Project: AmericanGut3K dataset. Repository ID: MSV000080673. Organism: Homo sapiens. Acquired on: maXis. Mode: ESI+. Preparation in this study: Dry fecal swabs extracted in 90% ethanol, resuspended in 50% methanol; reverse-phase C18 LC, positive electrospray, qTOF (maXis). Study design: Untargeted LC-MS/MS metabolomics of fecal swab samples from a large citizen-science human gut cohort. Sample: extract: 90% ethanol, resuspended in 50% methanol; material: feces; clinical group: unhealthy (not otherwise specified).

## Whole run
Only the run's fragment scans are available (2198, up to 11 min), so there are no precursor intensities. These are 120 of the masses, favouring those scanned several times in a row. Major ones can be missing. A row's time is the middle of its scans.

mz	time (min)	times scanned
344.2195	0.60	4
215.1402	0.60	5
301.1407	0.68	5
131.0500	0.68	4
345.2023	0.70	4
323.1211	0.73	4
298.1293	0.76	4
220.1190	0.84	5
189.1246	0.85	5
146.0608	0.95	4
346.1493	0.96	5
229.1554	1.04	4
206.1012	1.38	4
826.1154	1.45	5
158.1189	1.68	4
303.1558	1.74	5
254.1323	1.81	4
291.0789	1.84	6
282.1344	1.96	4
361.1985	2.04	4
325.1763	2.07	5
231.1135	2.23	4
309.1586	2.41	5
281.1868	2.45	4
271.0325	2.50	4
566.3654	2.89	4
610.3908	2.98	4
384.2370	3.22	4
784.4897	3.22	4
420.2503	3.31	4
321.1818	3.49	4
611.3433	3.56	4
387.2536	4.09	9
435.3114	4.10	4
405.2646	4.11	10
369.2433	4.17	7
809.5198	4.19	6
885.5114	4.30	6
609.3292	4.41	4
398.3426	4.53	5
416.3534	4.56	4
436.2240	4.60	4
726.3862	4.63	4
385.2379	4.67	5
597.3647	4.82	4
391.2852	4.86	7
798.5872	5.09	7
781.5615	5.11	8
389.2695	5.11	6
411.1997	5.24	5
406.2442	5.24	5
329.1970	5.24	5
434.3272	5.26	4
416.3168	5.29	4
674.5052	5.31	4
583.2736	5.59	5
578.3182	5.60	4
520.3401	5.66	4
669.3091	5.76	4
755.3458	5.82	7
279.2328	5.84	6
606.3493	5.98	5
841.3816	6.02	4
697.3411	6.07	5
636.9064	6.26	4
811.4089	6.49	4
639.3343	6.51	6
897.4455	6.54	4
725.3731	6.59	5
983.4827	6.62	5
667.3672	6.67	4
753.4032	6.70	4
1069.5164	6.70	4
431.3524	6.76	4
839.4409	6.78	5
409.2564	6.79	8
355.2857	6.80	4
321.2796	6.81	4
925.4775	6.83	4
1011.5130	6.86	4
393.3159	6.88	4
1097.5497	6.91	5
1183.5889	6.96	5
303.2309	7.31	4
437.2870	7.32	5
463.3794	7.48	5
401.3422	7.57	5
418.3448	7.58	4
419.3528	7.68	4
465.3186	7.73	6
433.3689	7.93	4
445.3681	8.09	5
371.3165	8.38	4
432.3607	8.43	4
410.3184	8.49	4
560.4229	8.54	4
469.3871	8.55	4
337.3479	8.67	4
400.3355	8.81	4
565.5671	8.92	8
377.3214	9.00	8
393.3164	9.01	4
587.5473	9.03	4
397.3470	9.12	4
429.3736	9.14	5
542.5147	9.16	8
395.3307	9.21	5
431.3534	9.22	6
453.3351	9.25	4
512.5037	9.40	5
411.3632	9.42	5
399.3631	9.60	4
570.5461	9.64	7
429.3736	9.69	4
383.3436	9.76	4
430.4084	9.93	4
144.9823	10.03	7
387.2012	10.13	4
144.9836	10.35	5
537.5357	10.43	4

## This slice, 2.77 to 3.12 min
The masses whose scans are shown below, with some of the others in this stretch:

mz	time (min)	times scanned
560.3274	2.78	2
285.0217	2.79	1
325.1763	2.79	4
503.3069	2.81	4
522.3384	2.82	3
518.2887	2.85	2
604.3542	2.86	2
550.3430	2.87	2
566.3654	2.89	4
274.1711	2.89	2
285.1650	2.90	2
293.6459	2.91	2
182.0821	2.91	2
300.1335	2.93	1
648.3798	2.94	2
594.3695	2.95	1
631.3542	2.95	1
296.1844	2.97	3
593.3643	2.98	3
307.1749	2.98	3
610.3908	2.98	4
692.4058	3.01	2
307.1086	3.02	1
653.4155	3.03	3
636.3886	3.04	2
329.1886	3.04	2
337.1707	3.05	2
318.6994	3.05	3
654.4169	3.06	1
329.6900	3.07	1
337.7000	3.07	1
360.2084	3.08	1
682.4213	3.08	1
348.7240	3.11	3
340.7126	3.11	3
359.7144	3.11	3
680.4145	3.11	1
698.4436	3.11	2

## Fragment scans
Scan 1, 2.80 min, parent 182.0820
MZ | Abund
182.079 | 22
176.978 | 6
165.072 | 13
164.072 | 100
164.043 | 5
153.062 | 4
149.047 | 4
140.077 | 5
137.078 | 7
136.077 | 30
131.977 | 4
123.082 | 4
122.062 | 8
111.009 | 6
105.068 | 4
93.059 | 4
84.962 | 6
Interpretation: C9H12NO3+; most likely C9H11NO3 as [M+H]+. No structure assigned. This scan alone may not settle the call.
Chance of each structure for C9H11NO3 [M+H]+: 0.12 Tyrosine, NC(Cc1ccc(O)cc1)C(=O)O; 0.88 something else

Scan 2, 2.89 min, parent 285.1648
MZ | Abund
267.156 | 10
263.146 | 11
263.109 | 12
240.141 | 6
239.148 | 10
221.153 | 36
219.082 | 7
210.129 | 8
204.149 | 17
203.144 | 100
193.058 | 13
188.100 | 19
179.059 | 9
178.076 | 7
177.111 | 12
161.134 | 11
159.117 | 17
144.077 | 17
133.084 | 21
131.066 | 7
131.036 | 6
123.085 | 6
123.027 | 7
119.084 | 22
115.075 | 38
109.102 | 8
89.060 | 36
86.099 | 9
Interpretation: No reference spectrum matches. No confident formula. Precursor loses H2O to 267.156. Fragments with one fitting formula: 109.102 C8H13+, 89.060 C4H9O2+. Often a marker: 89.060 (polyethylene glycol unit); isomers are possible.

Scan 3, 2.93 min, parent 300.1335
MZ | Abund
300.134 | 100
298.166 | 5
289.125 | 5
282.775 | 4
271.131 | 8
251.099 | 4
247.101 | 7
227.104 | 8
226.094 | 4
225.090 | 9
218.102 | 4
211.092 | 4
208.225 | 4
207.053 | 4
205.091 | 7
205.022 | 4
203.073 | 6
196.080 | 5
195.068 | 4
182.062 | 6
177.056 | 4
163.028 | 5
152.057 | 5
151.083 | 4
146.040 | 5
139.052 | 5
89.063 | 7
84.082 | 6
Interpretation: Tentative composition C16H18N3O3+. This scan alone may not settle the call.

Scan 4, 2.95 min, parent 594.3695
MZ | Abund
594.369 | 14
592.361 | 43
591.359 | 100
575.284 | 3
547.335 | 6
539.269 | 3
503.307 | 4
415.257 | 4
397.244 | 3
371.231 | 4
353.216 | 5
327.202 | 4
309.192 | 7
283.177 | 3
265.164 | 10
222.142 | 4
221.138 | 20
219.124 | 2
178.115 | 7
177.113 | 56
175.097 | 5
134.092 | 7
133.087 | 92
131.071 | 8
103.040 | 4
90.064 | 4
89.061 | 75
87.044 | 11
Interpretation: C25H56NO14+; most likely C25H52O14 as [M+NH4]+. No structure assigned.
Chance of each structure for C25H52O14 [M+NH4]+: 0.08 OCCOCCOCCOCCOCCOCCOCCOCCOCCOCCOCCOCCOCO (in silico); 0.05 OCCOCCOCCOCCOCCOCCOCCOCCOCCOCCOCCOCC(O)CO (in silico); 0.87 something else

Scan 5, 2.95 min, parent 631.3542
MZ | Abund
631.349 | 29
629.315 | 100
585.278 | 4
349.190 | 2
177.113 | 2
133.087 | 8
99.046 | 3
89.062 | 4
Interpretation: Tentative composition C28H55O15+. This scan alone may not settle the call. Much of the strong signal is not assigned to this ion.

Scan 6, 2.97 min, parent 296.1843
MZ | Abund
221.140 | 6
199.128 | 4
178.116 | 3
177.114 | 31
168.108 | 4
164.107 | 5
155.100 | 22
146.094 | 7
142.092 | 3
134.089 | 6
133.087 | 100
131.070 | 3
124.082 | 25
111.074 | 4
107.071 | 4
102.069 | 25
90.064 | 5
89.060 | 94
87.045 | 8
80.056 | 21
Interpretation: Tentative composition C16H26NO4+. This scan alone may not settle the call.

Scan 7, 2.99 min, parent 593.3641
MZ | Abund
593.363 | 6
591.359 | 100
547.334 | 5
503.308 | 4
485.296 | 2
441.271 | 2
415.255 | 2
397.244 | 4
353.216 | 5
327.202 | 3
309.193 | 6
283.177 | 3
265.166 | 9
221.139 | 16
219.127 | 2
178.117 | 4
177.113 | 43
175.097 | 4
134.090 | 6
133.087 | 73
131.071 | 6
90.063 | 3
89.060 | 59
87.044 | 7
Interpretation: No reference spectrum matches. No confident formula. Fragments with one fitting formula: 131.071 C6H11O3+, 89.060 C4H9O2+, 87.044 C4H7O2+. Often a marker: 89.060 (polyethylene glycol unit); isomers are possible.

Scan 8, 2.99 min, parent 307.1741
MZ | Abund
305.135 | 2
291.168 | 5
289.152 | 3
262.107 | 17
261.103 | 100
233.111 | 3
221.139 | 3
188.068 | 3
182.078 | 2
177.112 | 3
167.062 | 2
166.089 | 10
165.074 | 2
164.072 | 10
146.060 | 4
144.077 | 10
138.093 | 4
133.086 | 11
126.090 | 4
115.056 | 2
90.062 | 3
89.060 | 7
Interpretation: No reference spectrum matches. No confident formula. Fragments with one fitting formula: 144.077 C5H10N3O2+, 89.060 C4H9O2+.

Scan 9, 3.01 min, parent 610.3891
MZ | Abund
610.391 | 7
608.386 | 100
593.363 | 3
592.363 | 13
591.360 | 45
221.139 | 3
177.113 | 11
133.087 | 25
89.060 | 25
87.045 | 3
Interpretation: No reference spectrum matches. No confident formula. Fragments with one fitting formula: 133.087 C6H13O3+, 89.060 C4H9O2+. Often a marker: 133.087 (polyethylene glycol unit), 89.060 (polyethylene glycol unit); isomers are possible.

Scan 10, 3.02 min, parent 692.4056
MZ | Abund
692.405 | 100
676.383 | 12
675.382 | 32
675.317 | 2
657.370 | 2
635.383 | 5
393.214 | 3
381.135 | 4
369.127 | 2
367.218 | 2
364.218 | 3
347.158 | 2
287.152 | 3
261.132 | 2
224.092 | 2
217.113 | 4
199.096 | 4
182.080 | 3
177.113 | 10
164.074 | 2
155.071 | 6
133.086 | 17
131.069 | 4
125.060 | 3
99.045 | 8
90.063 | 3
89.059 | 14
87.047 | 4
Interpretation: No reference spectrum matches. No confident formula. Precursor loses NH3 to 675.382. Fragments with one fitting formula: 99.045 C5H7O2+, 89.059 C4H9O2+. Often a marker: 89.059 (polyethylene glycol unit); isomers are possible.

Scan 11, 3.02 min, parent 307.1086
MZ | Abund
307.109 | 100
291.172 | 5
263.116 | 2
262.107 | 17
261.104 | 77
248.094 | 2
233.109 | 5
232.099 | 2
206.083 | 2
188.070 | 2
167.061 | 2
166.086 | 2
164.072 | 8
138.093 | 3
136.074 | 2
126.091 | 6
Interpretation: Tentative composition C18H15N2O3+.

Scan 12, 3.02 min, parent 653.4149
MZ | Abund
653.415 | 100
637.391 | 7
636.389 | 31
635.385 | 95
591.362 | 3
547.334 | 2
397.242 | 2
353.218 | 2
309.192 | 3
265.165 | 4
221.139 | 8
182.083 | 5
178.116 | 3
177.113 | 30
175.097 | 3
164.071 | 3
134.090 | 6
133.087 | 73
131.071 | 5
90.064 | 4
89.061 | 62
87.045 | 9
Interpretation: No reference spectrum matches. No confident formula. Fragments with one fitting formula: 133.087 C6H13O3+, 131.071 C6H11O3+, 89.061 C4H9O2+, 87.045 C4H7O2+. Often a marker: 133.087 (polyethylene glycol unit), 89.061 (polyethylene glycol unit); isomers are possible.

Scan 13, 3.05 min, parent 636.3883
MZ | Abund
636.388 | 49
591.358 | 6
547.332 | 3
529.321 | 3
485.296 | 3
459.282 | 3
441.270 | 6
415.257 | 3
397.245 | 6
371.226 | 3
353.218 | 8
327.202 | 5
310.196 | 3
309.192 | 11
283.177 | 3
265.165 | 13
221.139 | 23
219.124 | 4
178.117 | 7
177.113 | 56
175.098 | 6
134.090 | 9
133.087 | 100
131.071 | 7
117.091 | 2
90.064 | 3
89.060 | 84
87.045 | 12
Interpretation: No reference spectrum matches. No confident formula. Fragments with one fitting formula: 133.087 C6H13O3+, 89.060 C4H9O2+, 87.045 C4H7O2+. Often a marker: 133.087 (polyethylene glycol unit), 89.060 (polyethylene glycol unit); isomers are possible.

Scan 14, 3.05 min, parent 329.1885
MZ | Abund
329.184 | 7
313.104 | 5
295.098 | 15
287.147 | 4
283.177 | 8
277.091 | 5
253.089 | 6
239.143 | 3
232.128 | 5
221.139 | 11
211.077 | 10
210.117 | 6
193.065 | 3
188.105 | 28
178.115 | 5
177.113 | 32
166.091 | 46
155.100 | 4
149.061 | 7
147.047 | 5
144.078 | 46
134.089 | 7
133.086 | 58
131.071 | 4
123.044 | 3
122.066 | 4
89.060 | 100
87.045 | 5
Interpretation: Tentative composition C19H25N2O3+. This scan alone may not settle the call.

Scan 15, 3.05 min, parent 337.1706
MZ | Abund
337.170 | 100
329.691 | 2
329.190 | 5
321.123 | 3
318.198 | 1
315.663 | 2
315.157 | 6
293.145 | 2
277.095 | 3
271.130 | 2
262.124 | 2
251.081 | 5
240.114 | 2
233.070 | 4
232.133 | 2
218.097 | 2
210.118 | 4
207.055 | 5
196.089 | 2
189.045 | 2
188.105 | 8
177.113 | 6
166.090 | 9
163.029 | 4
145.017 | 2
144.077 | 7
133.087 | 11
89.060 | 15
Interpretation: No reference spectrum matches. No confident formula. Fragments with one fitting formula: 144.077 C5H10N3O2+, 133.087 C6H13O3+, 89.060 C4H9O2+. Often a marker: 133.087 (polyethylene glycol unit), 89.060 (polyethylene glycol unit); isomers are possible.

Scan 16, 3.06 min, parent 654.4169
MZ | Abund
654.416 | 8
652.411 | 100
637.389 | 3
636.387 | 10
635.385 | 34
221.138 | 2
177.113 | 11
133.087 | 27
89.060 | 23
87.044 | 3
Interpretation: [M+NH4]+ of C28H58O15; best candidate, uncertain: HO-PEG14-OH, OCCOCCOCCOCCOCCOCCOCCOCCOCCOCCOCCOCCOCCOCCO. What was isolated is the M+2 isotope of that ion.

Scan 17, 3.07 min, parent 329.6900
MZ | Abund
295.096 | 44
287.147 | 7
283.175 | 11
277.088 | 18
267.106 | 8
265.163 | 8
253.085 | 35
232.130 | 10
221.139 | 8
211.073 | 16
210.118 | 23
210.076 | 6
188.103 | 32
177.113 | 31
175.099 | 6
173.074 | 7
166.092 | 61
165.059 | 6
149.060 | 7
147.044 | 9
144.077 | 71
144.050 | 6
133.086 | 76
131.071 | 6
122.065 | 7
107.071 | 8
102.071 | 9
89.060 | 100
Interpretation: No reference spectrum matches. No confident formula. Fragments with one fitting formula: 107.071 C4H11O3+, 89.060 C4H9O2+. Often a marker: 89.060 (polyethylene glycol unit); isomers are possible.

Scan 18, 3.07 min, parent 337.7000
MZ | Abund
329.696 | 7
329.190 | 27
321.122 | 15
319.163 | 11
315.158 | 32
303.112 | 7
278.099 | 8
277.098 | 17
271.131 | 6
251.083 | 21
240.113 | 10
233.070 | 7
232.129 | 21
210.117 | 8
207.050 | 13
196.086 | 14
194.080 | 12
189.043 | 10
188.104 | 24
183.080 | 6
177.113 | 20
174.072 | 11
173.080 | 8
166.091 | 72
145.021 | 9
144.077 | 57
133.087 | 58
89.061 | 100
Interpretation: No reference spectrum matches. No confident formula. Fragments with one fitting formula: 133.087 C6H13O3+, 89.061 C4H9O2+. Often a marker: 133.087 (polyethylene glycol unit), 89.061 (polyethylene glycol unit); isomers are possible.

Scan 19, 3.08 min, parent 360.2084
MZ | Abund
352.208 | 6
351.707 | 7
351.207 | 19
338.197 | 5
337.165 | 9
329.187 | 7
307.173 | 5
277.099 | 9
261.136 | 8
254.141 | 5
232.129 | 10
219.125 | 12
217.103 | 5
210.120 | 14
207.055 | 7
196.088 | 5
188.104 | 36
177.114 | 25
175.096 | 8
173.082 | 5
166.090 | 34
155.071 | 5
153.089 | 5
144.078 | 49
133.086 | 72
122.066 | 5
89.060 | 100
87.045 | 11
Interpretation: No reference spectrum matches. No confident formula. Fragments with one fitting formula: 89.060 C4H9O2+, 87.045 C4H7O2+. Often a marker: 89.060 (polyethylene glycol unit); isomers are possible.

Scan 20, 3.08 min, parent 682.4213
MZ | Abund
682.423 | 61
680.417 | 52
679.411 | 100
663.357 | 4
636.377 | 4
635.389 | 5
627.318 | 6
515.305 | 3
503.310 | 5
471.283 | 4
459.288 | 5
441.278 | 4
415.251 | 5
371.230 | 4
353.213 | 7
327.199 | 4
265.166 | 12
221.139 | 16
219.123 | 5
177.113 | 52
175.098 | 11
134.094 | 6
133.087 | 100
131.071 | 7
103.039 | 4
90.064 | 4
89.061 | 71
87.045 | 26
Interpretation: C29H64NO16+; most likely C29H60O16 as [M+NH4]+. No structure assigned.

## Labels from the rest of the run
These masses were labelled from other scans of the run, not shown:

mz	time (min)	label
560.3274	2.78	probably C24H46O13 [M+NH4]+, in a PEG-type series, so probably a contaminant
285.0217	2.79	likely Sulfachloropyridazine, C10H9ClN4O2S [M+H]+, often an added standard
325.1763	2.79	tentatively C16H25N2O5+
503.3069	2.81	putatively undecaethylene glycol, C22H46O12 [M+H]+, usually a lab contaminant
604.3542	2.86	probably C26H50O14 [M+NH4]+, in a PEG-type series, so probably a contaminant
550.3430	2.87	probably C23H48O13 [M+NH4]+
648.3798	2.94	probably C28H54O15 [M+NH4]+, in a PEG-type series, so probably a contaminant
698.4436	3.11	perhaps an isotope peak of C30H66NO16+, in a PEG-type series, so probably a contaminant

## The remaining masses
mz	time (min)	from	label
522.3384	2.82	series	likely a PEG-type polymer or detergent, in a series 44.026 Da apart in neutral mass
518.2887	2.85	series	likely a PEG-type polymer or detergent, in a series 44.026 Da apart in neutral mass
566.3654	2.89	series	likely a PEG-type polymer or detergent, in a series 44.026 Da apart in neutral mass
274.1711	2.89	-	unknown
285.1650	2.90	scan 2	unknown
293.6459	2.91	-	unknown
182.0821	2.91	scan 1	probably C9H11NO3 [M+H]+
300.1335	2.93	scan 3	tentatively C16H18N3O3+
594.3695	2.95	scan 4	probably C25H52O14 [M+NH4]+
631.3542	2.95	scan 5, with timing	probably [M+H]+ of the molecule that gives 648.3798 (C28H54O15), in a PEG-type series, so probably a contaminant
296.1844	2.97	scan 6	tentatively C16H26NO4+
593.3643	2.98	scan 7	unknown
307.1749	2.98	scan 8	unknown
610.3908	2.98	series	likely a PEG-type polymer or detergent, in a series 44.026 Da apart in neutral mass
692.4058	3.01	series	likely a PEG-type polymer or detergent, in a series 44.026 Da apart in neutral mass
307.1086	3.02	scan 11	tentatively C18H15N2O3+
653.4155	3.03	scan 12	unknown
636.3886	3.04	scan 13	unknown
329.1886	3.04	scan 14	tentatively C19H25N2O3+
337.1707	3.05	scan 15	unknown
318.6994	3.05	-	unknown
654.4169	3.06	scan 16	perhaps an isotope peak of C28H62NO15+, in a PEG-type series, so probably a contaminant
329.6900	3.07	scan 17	unknown
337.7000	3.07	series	likely a PEG-type polymer or detergent, in a series 44.026 Da apart in neutral mass
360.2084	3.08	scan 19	unknown
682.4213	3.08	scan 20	probably C29H60O16 [M+NH4]+
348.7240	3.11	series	likely a PEG-type polymer or detergent, in a series 44.026 Da apart in neutral mass
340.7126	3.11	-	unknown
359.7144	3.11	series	likely a PEG-type polymer or detergent, in a series 44.026 Da apart in neutral mass
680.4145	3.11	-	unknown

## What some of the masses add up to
- At 2.94 min, 2 masses probably come from one molecule, C28H54O15, in a PEG-type series, so probably a contaminant: 648.3798 [M+NH4]+ and 631.3542 [M+H]+.